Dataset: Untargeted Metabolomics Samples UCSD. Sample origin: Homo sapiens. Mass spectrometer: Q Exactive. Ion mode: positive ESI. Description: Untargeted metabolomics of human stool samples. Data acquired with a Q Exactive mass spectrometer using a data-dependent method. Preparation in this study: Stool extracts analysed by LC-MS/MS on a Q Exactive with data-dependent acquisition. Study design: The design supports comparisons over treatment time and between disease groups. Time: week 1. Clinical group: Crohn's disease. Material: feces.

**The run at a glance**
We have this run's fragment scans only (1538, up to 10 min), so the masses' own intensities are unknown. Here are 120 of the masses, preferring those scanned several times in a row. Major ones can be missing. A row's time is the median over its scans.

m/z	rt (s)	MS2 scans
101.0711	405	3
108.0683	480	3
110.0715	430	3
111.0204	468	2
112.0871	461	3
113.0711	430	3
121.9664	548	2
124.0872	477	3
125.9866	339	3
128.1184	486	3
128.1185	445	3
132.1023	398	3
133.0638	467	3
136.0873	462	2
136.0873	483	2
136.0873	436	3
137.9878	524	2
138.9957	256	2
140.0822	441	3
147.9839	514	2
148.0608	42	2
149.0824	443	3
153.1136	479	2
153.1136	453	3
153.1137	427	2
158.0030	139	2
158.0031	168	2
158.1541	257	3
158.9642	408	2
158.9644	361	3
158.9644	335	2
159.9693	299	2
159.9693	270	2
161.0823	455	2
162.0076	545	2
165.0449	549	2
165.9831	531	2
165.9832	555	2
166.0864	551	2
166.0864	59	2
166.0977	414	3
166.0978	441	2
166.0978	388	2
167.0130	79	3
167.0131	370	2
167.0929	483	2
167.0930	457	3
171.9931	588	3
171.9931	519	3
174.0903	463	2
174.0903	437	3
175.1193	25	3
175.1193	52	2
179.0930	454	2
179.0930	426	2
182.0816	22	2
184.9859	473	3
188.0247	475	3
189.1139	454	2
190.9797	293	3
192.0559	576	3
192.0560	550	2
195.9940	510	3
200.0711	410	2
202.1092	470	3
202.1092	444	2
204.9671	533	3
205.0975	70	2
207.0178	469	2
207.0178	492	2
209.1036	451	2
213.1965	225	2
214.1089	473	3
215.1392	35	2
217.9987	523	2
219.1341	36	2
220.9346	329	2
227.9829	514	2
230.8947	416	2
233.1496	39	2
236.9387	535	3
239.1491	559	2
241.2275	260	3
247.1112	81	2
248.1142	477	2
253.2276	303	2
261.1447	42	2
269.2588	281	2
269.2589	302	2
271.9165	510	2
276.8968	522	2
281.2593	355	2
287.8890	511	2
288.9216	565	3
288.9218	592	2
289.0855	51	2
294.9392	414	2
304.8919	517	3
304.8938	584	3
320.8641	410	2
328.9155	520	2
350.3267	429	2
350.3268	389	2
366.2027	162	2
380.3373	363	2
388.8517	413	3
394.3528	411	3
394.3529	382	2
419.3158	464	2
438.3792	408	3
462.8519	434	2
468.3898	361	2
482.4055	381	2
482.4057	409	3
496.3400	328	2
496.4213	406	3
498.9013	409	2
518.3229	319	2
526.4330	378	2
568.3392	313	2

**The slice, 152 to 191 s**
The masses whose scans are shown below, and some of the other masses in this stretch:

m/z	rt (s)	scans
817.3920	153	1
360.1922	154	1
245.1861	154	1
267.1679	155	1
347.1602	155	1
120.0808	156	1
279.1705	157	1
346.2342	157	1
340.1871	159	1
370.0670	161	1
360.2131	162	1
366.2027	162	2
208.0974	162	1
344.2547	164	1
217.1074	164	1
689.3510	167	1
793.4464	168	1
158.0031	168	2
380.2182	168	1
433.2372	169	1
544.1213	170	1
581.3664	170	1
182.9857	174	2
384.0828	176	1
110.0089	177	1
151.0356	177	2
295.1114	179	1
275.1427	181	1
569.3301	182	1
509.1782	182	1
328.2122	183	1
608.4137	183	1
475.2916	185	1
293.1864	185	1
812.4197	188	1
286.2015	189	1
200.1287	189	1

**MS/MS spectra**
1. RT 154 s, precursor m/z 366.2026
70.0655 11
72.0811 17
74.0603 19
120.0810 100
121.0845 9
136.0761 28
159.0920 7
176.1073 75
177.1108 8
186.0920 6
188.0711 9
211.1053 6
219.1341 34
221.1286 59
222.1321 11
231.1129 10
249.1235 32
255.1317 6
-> Tentatively Phe-Thr-Val, CC(C)C(NC(=O)C(NC(=O)C(N)Cc1ccccc1)C(C)O)C(=O)O or a related isomer (C18H27N3O5, [M+H]+). Likely class: Carboxylic acids and derivatives.
Peak assignments: 249.1235 = C13H17N2O3+; 231.1129 = C13H15N2O2+; 221.1286 = C12H17N2O2+; 219.1341 = C9H19N2O4+; 188.0711 = C11H10NO2+; 186.0920 = C12H12NO+; 176.1073 = C11H14NO+; 159.0920 = C10H11N2+; 136.0761 = C8H10NO+; 120.0810 = C8H10N+; 74.0603 = C3H8NO+; 72.0811 = C4H10N+; 70.0655 = C4H8N+

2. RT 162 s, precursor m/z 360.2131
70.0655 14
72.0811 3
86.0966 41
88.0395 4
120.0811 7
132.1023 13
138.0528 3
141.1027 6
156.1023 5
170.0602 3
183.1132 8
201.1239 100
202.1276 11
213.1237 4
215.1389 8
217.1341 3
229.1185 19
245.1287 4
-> Ion C16H30N3O6+, likely [M+H]+ of C16H29N3O6; structure open. Likely class: Polypeptides.
Peak assignments: 229.1185 = C10H17N2O4+; 215.1389 = C10H19N2O3+; 201.1239 = C9H17N2O3+; 183.1132 = C9H15N2O2+; 156.1023 = C8H14NO2+; 141.1027 = C7H13N2O+; 132.1023 = C6H14NO2+; 120.0811 = C8H10N+; 86.0966 = C5H12N+; 70.0655 = C4H8N+
Chance of each structure for C16H29N3O6 [M+H]+: Asp-Ile-Ile, CCC(C)C(NC(=O)C(NC(=O)C(N)CC(=O)O)C(C)CC)C(=O)O: 0.11; Asp-Leu-Ile, CCC(C)C(NC(=O)C(CC(C)C)NC(=O)C(N)CC(=O)O)C(=O)O: 0.08; Asp-Leu-Leu, CC(C)CC(NC(=O)C(CC(C)C)NC(=O)C(N)CC(=O)O)C(=O)O: 0.07; Asp-Ile-Leu, CCC(C)C(NC(=O)C(N)CC(=O)O)C(=O)NC(CC(C)C)C(=O)O: 0.07; not listed: 0.67

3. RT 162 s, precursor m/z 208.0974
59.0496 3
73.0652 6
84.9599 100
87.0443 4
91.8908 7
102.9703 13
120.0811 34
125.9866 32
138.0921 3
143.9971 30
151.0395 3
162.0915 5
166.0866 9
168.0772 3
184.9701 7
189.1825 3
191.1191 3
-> Likely N-acetylphenylalanine, CC(=O)NC(Cc1ccccc1)C(=O)O (C11H13NO3, [M+H]+). Much of the strong signal is not assigned to this ion.

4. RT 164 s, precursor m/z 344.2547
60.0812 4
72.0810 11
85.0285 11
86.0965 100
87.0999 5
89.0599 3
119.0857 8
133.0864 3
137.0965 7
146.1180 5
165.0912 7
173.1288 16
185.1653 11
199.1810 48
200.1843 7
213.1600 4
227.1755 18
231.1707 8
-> Tentatively Leu-Ile-Val, CCC(C)C(NC(=O)C(N)CC(C)C)C(=O)NC(C(=O)O)C(C)C or a related isomer (C17H33N3O4, [M+H]+).
Peak assignments: 231.1707 = C11H23N2O3+; 227.1755 = C12H23N2O2+; 213.1600 = C11H21N2O2+; 199.1810 = C11H23N2O+; 185.1653 = C10H21N2O+; 173.1288 = C8H17N2O2+; 165.0912 = C10H13O2+; 146.1180 = C7H16NO2+; 137.0965 = C9H13O+; 119.0857 = C9H11+; 86.0965 = C5H12N+; 85.0285 = C4H5O2+; 72.0810 = C4H10N+; 60.0812 = C3H10N+

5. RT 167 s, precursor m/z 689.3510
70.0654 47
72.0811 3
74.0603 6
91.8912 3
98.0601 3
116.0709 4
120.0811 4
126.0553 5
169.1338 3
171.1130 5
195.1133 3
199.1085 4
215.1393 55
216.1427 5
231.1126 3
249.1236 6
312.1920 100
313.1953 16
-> Ion formula C33H49N6O10+; adduct and structure open. Likely class: Polypeptides.
Peak assignments: 312.1920 = C15H26N3O4+; 249.1236 = C13H17N2O3+; 215.1393 = C10H19N2O3+; 199.1085 = C9H15N2O3+; 171.1130 = C8H15N2O2+; 126.0553 = C6H8NO2+; 120.0811 = C8H10N+; 116.0709 = C5H10NO2+; 74.0603 = C3H8NO+; 70.0654 = C4H8N+

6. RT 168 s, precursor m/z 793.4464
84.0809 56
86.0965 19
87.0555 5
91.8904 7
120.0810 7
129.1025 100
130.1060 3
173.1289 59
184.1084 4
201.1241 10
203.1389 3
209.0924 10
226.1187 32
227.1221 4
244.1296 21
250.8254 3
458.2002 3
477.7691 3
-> Ion formula C37H61N8O11+; adduct and structure open.
Peak assignments: 244.1296 = C10H18N3O4+; 226.1187 = C10H16N3O3+; 209.0924 = C10H13N2O3+; 201.1241 = C9H17N2O3+; 184.1084 = C8H14N3O2+; 173.1289 = C8H17N2O2+; 129.1025 = C6H13N2O+; 120.0810 = C8H10N+; 87.0555 = C3H7N2O+; 86.0965 = C5H12N+; 84.0809 = C5H10N+

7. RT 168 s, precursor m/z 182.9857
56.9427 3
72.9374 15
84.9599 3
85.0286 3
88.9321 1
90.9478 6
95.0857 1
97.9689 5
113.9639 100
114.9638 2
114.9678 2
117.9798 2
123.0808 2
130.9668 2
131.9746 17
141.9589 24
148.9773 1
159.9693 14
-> Likely inorganic or metal-containing ion.

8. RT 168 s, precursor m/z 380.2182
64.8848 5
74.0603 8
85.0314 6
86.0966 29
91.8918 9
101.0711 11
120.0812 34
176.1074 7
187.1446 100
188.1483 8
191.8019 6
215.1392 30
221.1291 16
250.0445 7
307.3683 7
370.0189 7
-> Ion C19H30N3O5+, likely [M+H]+ of C19H29N3O5; structure open. Likely class: Polypeptides.
Peak assignments: 221.1291 = C12H17N2O2+; 215.1392 = C10H19N2O3+; 187.1446 = C9H19N2O2+; 176.1074 = C11H14NO+; 120.0812 = C8H10N+; 101.0711 = C4H9N2O+; 86.0966 = C5H12N+; 74.0603 = C3H8NO+
Chance of each structure for C19H29N3O5 [M+H]+: Thr-Phe-Ile, CCC(C)C(NC(=O)C(Cc1ccccc1)NC(=O)C(N)C(C)O)C(=O)O: 0.16; Thr-Phe-Leu, CC(C)CC(NC(=O)C(Cc1ccccc1)NC(=O)C(N)C(C)O)C(=O)O: 0.05; not listed: 0.79

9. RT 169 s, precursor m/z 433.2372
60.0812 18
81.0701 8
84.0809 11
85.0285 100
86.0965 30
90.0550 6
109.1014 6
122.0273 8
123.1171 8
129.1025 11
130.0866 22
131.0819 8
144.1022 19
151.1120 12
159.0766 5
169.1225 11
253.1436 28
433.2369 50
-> Ion C20H37N2O6S+, likely [M+H]+ of C20H36N2O6S; structure open.
Peak assignments: 433.2369 = C20H37N2O6S+ precursor; 253.1436 = C14H21O4+; 169.1225 = C10H17O2+; 159.0766 = C6H11N2O3+; 151.1120 = C10H15O+; 144.1022 = C7H14NO2+; 131.0819 = C5H11N2O2+; 130.0866 = C6H12NO2+; 129.1025 = C6H13N2O+; 123.1171 = C9H15+; 122.0273 = C3H8NO2S+; 109.1014 = C8H13+; 90.0550 = C3H8NO2+; 86.0965 = C5H12N+; 85.0285 = C4H5O2+; 84.0809 = C5H10N+; 81.0701 = C6H9+; 60.0812 = C3H10N+
Chance of each structure for C20H36N2O6S [M+H]+: CCCCCC=CC(CC(=O)OC(CC(=O)[O-])C[N+](C)(C)C)SCC(N)C(=O)O (in silico): 0.14; CCCCCC=CC(CC(=O)OC(CCC(=O)[O-])[N+](C)(C)C)SCC(N)C(=O)O (in silico): 0.03; not listed: 0.83

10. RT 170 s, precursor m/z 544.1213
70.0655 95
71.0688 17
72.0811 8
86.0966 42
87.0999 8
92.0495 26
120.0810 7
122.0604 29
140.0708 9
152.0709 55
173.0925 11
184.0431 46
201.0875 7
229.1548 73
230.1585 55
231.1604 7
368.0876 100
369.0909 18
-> Low-mass fragments fit 173.0925 C7H13N2O3+, 152.0709 C8H10NO2+, 140.0708 C7H10NO2+, 122.0604 C7H8NO+, 120.0810 C8H10N+, 92.0495 C6H6N+, 86.0966 C5H12N+, 72.0811 C4H10N+, 70.0655 C4H8N+. Possible markers: 86.0966 (leucine or isoleucine immonium), 70.0655 (proline immonium). No formula scored well. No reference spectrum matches.

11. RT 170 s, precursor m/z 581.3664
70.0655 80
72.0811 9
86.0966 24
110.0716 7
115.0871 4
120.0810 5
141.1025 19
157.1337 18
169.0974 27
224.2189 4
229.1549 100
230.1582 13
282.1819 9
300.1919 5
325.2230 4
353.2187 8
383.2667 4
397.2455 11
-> Ion C28H49N6O7+, likely [M+H]+ of C28H48N6O7; structure open. Likely class: Polypeptides.
Peak assignments: 397.2455 = C19H33N4O5+; 383.2667 = C19H35N4O4+; 353.2187 = C17H29N4O4+; 300.1919 = C14H26N3O4+; 282.1819 = C14H24N3O3+; 229.1549 = C11H21N2O3+; 169.0974 = C8H13N2O2+; 157.1337 = C8H17N2O+; 141.1025 = C7H13N2O+; 120.0810 = C8H10N+; 115.0871 = C5H11N2O+; 110.0716 = C5H8N3+; 86.0966 = C5H12N+; 72.0811 = C4H10N+; 70.0655 = C4H8N+

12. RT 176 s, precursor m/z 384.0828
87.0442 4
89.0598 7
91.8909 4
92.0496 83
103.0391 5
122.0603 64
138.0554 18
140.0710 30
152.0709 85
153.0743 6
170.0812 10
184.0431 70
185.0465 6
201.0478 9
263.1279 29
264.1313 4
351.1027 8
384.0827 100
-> Ion C16H16F2N3O4S+, likely [M+H]+ of C16H15F2N3O4S; structure open. Likely class: Benzimidazoles.
Peak assignments: 384.0827 = C16H16F2N3O4S+ precursor; 152.0709 = C8H10NO2+; 122.0603 = C7H8NO+; 103.0391 = C4H7O3+; 92.0496 = C6H6N+; 87.0442 = C4H7O2+
Chance of each structure for C16H15F2N3O4S [M+H]+: COc1ccnc(CSn2cnc3c2CCC2=C3OC(F)(F)O2)c1OC: 0.16; COc1ccnc(CSc2nc3cc(OC(F)F)c(O)cc3[nH]2)c1OC (in silico): 0.09; Pantoprazole, COc1ccnc(CS(=O)c2nc3cc(OC(F)F)ccc3[nH]2)c1OC: 0.04; not listed: 0.71

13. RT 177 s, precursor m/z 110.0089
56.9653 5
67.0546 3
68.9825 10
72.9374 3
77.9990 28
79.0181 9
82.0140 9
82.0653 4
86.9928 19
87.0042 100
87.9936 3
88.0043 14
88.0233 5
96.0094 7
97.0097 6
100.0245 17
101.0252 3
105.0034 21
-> Probably not a sample metabolite as such: magnesium adduct ion, MgC3H4NO2+.

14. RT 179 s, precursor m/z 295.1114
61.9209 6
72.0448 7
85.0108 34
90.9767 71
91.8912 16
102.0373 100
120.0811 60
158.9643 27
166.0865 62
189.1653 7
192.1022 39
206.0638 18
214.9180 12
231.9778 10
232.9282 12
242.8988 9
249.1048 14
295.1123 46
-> Ion C14H19N2O3S+, likely [M+H]+ of C14H18N2O3S; structure open. Likely class: Carboxylic acids and derivatives.
Peak assignments: 295.1123 = C14H19N2O3S+ precursor; 206.0638 = C11H12NOS+ (loss of C3H7NO2); 192.1022 = C11H14NO2+; 166.0865 = C9H12NO2+; 120.0811 = C8H10N+; 102.0373 = C4H8NS+; 85.0108 = C4H5S+; 72.0448 = C3H6NO+
Chance of each structure for C14H18N2O3S [M+H]+: CC1NC(C(=O)NC(Cc2ccccc2)C(=O)O)CS1: 0.20; not listed: 0.80

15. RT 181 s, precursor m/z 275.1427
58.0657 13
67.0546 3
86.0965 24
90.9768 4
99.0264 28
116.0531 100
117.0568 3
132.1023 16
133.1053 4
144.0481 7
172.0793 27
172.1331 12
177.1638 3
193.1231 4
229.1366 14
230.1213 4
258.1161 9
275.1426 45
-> Ion C12H23N2O3S+, likely [M+H]+ of C12H22N2O3S; structure open. Likely class: Carboxylic acids and derivatives.
Peak assignments: 275.1426 = C12H23N2O3S+ precursor; 258.1161 = C12H20NO3S+ (loss of NH3); 230.1213 = C11H20NO2S+ (loss of CH3NO); 229.1366 = C11H21N2OS+ (loss of CH2O2); 193.1231 = C12H17O2+; 172.1331 = C9H18NO2+; 172.0793 = C8H14NOS+; 144.0481 = C6H10NOS+; 132.1023 = C6H14NO2+; 116.0531 = C5H10NS+; 99.0264 = C5H7S+; 86.0965 = C5H12N+; 58.0657 = C3H8N+

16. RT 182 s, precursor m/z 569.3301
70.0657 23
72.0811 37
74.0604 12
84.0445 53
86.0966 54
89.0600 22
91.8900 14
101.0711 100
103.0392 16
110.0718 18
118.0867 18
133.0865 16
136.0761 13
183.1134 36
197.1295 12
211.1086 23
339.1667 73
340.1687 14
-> Ion C26H45N6O8+, likely [M+H]+ of C26H44N6O8; structure open.
Peak assignments: 339.1667 = C15H23N4O5+; 211.1086 = C10H15N2O3+; 197.1295 = C10H17N2O2+; 183.1134 = C9H15N2O2+; 136.0761 = C8H10NO+; 133.0865 = C6H13O3+; 118.0867 = C5H12NO2+; 110.0718 = C5H8N3+; 103.0392 = C4H7O3+; 101.0711 = C4H9N2O+; 89.0600 = C4H9O2+; 86.0966 = C5H12N+; 84.0445 = C4H6NO+; 74.0604 = C3H8NO+; 72.0811 = C4H10N+; 70.0657 = C4H8N+
Chance of each structure for C26H44N6O8 [M+H]+: CC(C)CC(NC(=O)C(CCC(N)=O)NC(=O)C(NC(=O)C1CCC(=O)N1)C(C)C)C(=O)NC(C(=O)O)C(C)C (in silico): 0.07; CCC(C)C(NC(=O)C(CCC(N)=O)NC(=O)C(NC(=O)C1CCC(=O)N1)C(C)C)C(=O)NC(C(=O)O)C(C)C (in silico): 0.04; not listed: 0.89

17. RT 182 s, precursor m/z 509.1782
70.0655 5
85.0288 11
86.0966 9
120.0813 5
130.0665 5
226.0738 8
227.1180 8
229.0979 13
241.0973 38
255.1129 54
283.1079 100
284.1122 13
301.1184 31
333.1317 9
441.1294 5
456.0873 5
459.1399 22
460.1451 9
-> Low-mass fragments fit 120.0813 C8H10N+, 86.0966 C5H12N+, 85.0288 C4H5O2+, 70.0655 C4H8N+. No formula scored well. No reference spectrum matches.

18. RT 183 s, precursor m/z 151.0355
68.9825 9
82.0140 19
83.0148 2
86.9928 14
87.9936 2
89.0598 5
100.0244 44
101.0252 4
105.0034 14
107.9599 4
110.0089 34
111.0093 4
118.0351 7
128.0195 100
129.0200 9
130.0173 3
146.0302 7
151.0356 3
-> Probably not a sample metabolite as such: magnesium adduct ion, MgC5H7N2O2+.

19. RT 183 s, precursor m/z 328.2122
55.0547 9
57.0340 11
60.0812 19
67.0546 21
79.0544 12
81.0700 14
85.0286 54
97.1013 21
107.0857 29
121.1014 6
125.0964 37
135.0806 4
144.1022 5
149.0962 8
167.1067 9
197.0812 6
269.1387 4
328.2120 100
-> Level 3: CAR 10:2;O | C17H29NO5 | [M+H]+.
Peak assignments: 328.2120 = C17H30NO5+ precursor; 269.1387 = C14H21O5+ (loss of C3H9N); 197.0812 = C10H13O4+; 167.1067 = C10H15O2+; 149.0962 = C10H13O+; 144.1022 = C7H14NO2+; 135.0806 = C9H11O+; 125.0964 = C8H13O+; 121.1014 = C9H13+; 107.0857 = C8H11+; 97.1013 = C7H13+; 85.0286 = C4H5O2+; 81.0700 = C6H9+; 79.0544 = C6H7+; 67.0546 = C5H7+; 60.0812 = C3H10N+; 57.0340 = C3H5O+; 55.0547 = C4H7+

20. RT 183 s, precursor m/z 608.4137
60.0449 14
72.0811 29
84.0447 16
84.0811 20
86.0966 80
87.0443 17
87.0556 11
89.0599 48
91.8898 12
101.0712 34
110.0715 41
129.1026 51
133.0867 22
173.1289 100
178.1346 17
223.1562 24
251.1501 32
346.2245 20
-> Best ion formula, uncertain: C34H58NO8+. This spectrum alone may not be enough to confirm it.
Peak assignments: 251.1501 = C11H23O6+; 223.1562 = C13H21NO2+•; 178.1346 = C12H18O+•; 87.0443 = C4H7O2+; 86.0966 = C5H12N+; 84.0811 = C5H10N+; 84.0447 = C4H6NO+; 72.0811 = C4H10N+; 60.0449 = C2H6NO+

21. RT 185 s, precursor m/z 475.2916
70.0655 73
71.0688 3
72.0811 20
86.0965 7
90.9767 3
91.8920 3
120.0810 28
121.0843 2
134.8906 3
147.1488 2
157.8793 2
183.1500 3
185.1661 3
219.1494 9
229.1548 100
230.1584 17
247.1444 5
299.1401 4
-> Ion C25H39N4O5+, likely [M+H]+ of C25H38N4O5; structure open. Likely class: Polypeptides.
Peak assignments: 247.1444 = C14H19N2O2+; 229.1548 = C11H21N2O3+; 219.1494 = C13H19N2O+; 120.0810 = C8H10N+; 86.0965 = C5H12N+; 72.0811 = C4H10N+; 70.0655 = C4H8N+
Chance of each structure for C25H38N4O5 [M+H]+: CCC(C)C(NC(=O)C1CCCN1C(=O)C(Cc1ccccc1)NC(=O)C(N)C(C)C)C(=O)O (in silico): 0.08; CC(C)CC(NC(=O)C1CCCN1C(=O)C(Cc1ccccc1)NC(=O)C(N)C(C)C)C(=O)O (in silico): 0.07; not listed: 0.85

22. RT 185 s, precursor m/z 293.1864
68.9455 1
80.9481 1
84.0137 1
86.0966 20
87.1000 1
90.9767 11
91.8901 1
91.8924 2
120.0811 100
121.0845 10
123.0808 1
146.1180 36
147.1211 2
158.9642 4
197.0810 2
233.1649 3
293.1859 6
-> Ion C16H25N2O3+, likely [M+H]+ of C16H24N2O3; structure open. Likely class: Carboxylic acids and derivatives.
Peak assignments: 293.1859 = C16H25N2O3+ precursor; 146.1180 = C7H16NO2+; 120.0811 = C8H10N+; 86.0966 = C5H12N+
Chance of each structure for C16H24N2O3 [M+H]+: COC(=O)C(CC(C)C)NC(=O)C(N)Cc1ccccc1: 0.35; not listed: 0.65

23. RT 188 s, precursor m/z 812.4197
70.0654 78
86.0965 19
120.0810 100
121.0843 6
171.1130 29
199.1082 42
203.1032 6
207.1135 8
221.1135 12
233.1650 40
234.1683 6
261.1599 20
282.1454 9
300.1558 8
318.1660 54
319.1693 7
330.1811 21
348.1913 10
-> Ion C40H58N7O11+, likely [M+H]+ of C40H57N7O11; structure open. Likely class: Polypeptides.
Peak assignments: 330.1811 = C18H24N3O3+; 318.1660 = C13H24N3O6+; 300.1558 = C13H22N3O5+; 282.1454 = C13H20N3O4+; 261.1599 = C15H21N2O2+; 233.1650 = C14H21N2O+; 221.1135 = C8H17N2O5+; 207.1135 = C11H15N2O2+; 203.1032 = C8H15N2O4+; 199.1082 = C9H15N2O3+; 171.1130 = C8H15N2O2+; 120.0810 = C8H10N+; 86.0965 = C5H12N+; 70.0654 = C4H8N+

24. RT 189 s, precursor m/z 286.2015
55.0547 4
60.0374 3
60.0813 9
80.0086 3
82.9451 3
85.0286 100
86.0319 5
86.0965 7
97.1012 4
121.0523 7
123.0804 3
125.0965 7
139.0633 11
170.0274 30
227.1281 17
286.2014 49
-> Fragments are those of a acylcarnitine. Mass fits CAR 8:1, C15H27NO4, as [M+H]+.
Peak assignments: 286.2014 = C15H28NO4+ precursor; 227.1281 = C12H19O4+ (loss of C3H9N); 139.0633 = C7H9NO2+•; 125.0965 = C8H13O+; 86.0965 = C5H12N+; 85.0286 = C4H5O2+; 60.0813 = C3H10N+

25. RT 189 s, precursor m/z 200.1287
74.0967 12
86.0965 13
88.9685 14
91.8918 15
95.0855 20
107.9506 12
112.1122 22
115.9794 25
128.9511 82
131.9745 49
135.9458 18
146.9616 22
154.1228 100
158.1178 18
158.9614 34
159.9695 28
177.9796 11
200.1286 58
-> Ion C10H18NO3+, likely [M+H]+ of C10H17NO3; structure open. Much of the strong signal is not assigned to this ion.

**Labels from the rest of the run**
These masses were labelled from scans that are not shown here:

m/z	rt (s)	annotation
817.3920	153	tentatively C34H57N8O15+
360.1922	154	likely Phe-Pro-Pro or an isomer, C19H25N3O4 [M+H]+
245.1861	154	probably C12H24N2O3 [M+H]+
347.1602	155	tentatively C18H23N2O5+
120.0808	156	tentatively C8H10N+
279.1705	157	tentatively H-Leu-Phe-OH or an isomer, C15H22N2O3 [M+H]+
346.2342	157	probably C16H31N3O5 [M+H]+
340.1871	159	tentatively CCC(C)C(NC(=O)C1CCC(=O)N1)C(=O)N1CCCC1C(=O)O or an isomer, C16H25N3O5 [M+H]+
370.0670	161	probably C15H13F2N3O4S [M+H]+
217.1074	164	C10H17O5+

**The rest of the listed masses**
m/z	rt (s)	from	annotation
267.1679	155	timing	probably [M+Na]+ of the molecule that gives 245.1861 (C12H24N2O3)
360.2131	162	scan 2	probably C16H29N3O6 [M+H]+
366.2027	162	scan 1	tentatively Phe-Thr-Val or an isomer, C18H27N3O5 [M+H]+
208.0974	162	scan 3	likely N-acetylphenylalanine, C11H13NO3 [M+H]+ (the spectrum may be mixed)
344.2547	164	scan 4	tentatively Leu-Ile-Val or an isomer, C17H33N3O4 [M+H]+
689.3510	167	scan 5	C33H49N6O10+
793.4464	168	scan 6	C37H61N8O11+
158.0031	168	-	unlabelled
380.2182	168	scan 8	probably C19H29N3O5 [M+H]+
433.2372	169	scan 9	probably C20H36N2O6S [M+H]+
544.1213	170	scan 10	unlabelled
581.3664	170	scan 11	probably C28H48N6O7 [M+H]+
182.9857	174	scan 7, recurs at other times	probably an inorganic or metal-containing ion (perhaps background, or a peak's tail)
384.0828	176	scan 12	probably C16H15F2N3O4S [M+H]+
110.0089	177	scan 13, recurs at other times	probably a magnesium adduct ion (perhaps background, or a peak's tail)
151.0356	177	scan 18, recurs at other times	probably a magnesium adduct ion (perhaps background, or a peak's tail)
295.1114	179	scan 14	probably C14H18N2O3S [M+H]+
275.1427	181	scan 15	probably C12H22N2O3S [M+H]+
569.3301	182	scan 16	probably C26H44N6O8 [M+H]+
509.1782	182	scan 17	unlabelled
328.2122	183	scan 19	CAR 10:2;O, C17H29NO5 [M+H]+
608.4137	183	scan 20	tentatively C34H58NO8+
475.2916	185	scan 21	probably C25H38N4O5 [M+H]+
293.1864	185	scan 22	probably C16H24N2O3 [M+H]+
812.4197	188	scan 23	probably C40H57N7O11 [M+H]+
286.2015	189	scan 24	CAR 8:1, C15H27NO4 [M+H]+
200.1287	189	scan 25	probably C10H17NO3 [M+H]+ (the spectrum may be mixed)

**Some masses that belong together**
- At 154 s, 2 masses probably come from one molecule, C12H24N2O3: 245.1861 [M+H]+ and 267.1679 [M+Na]+.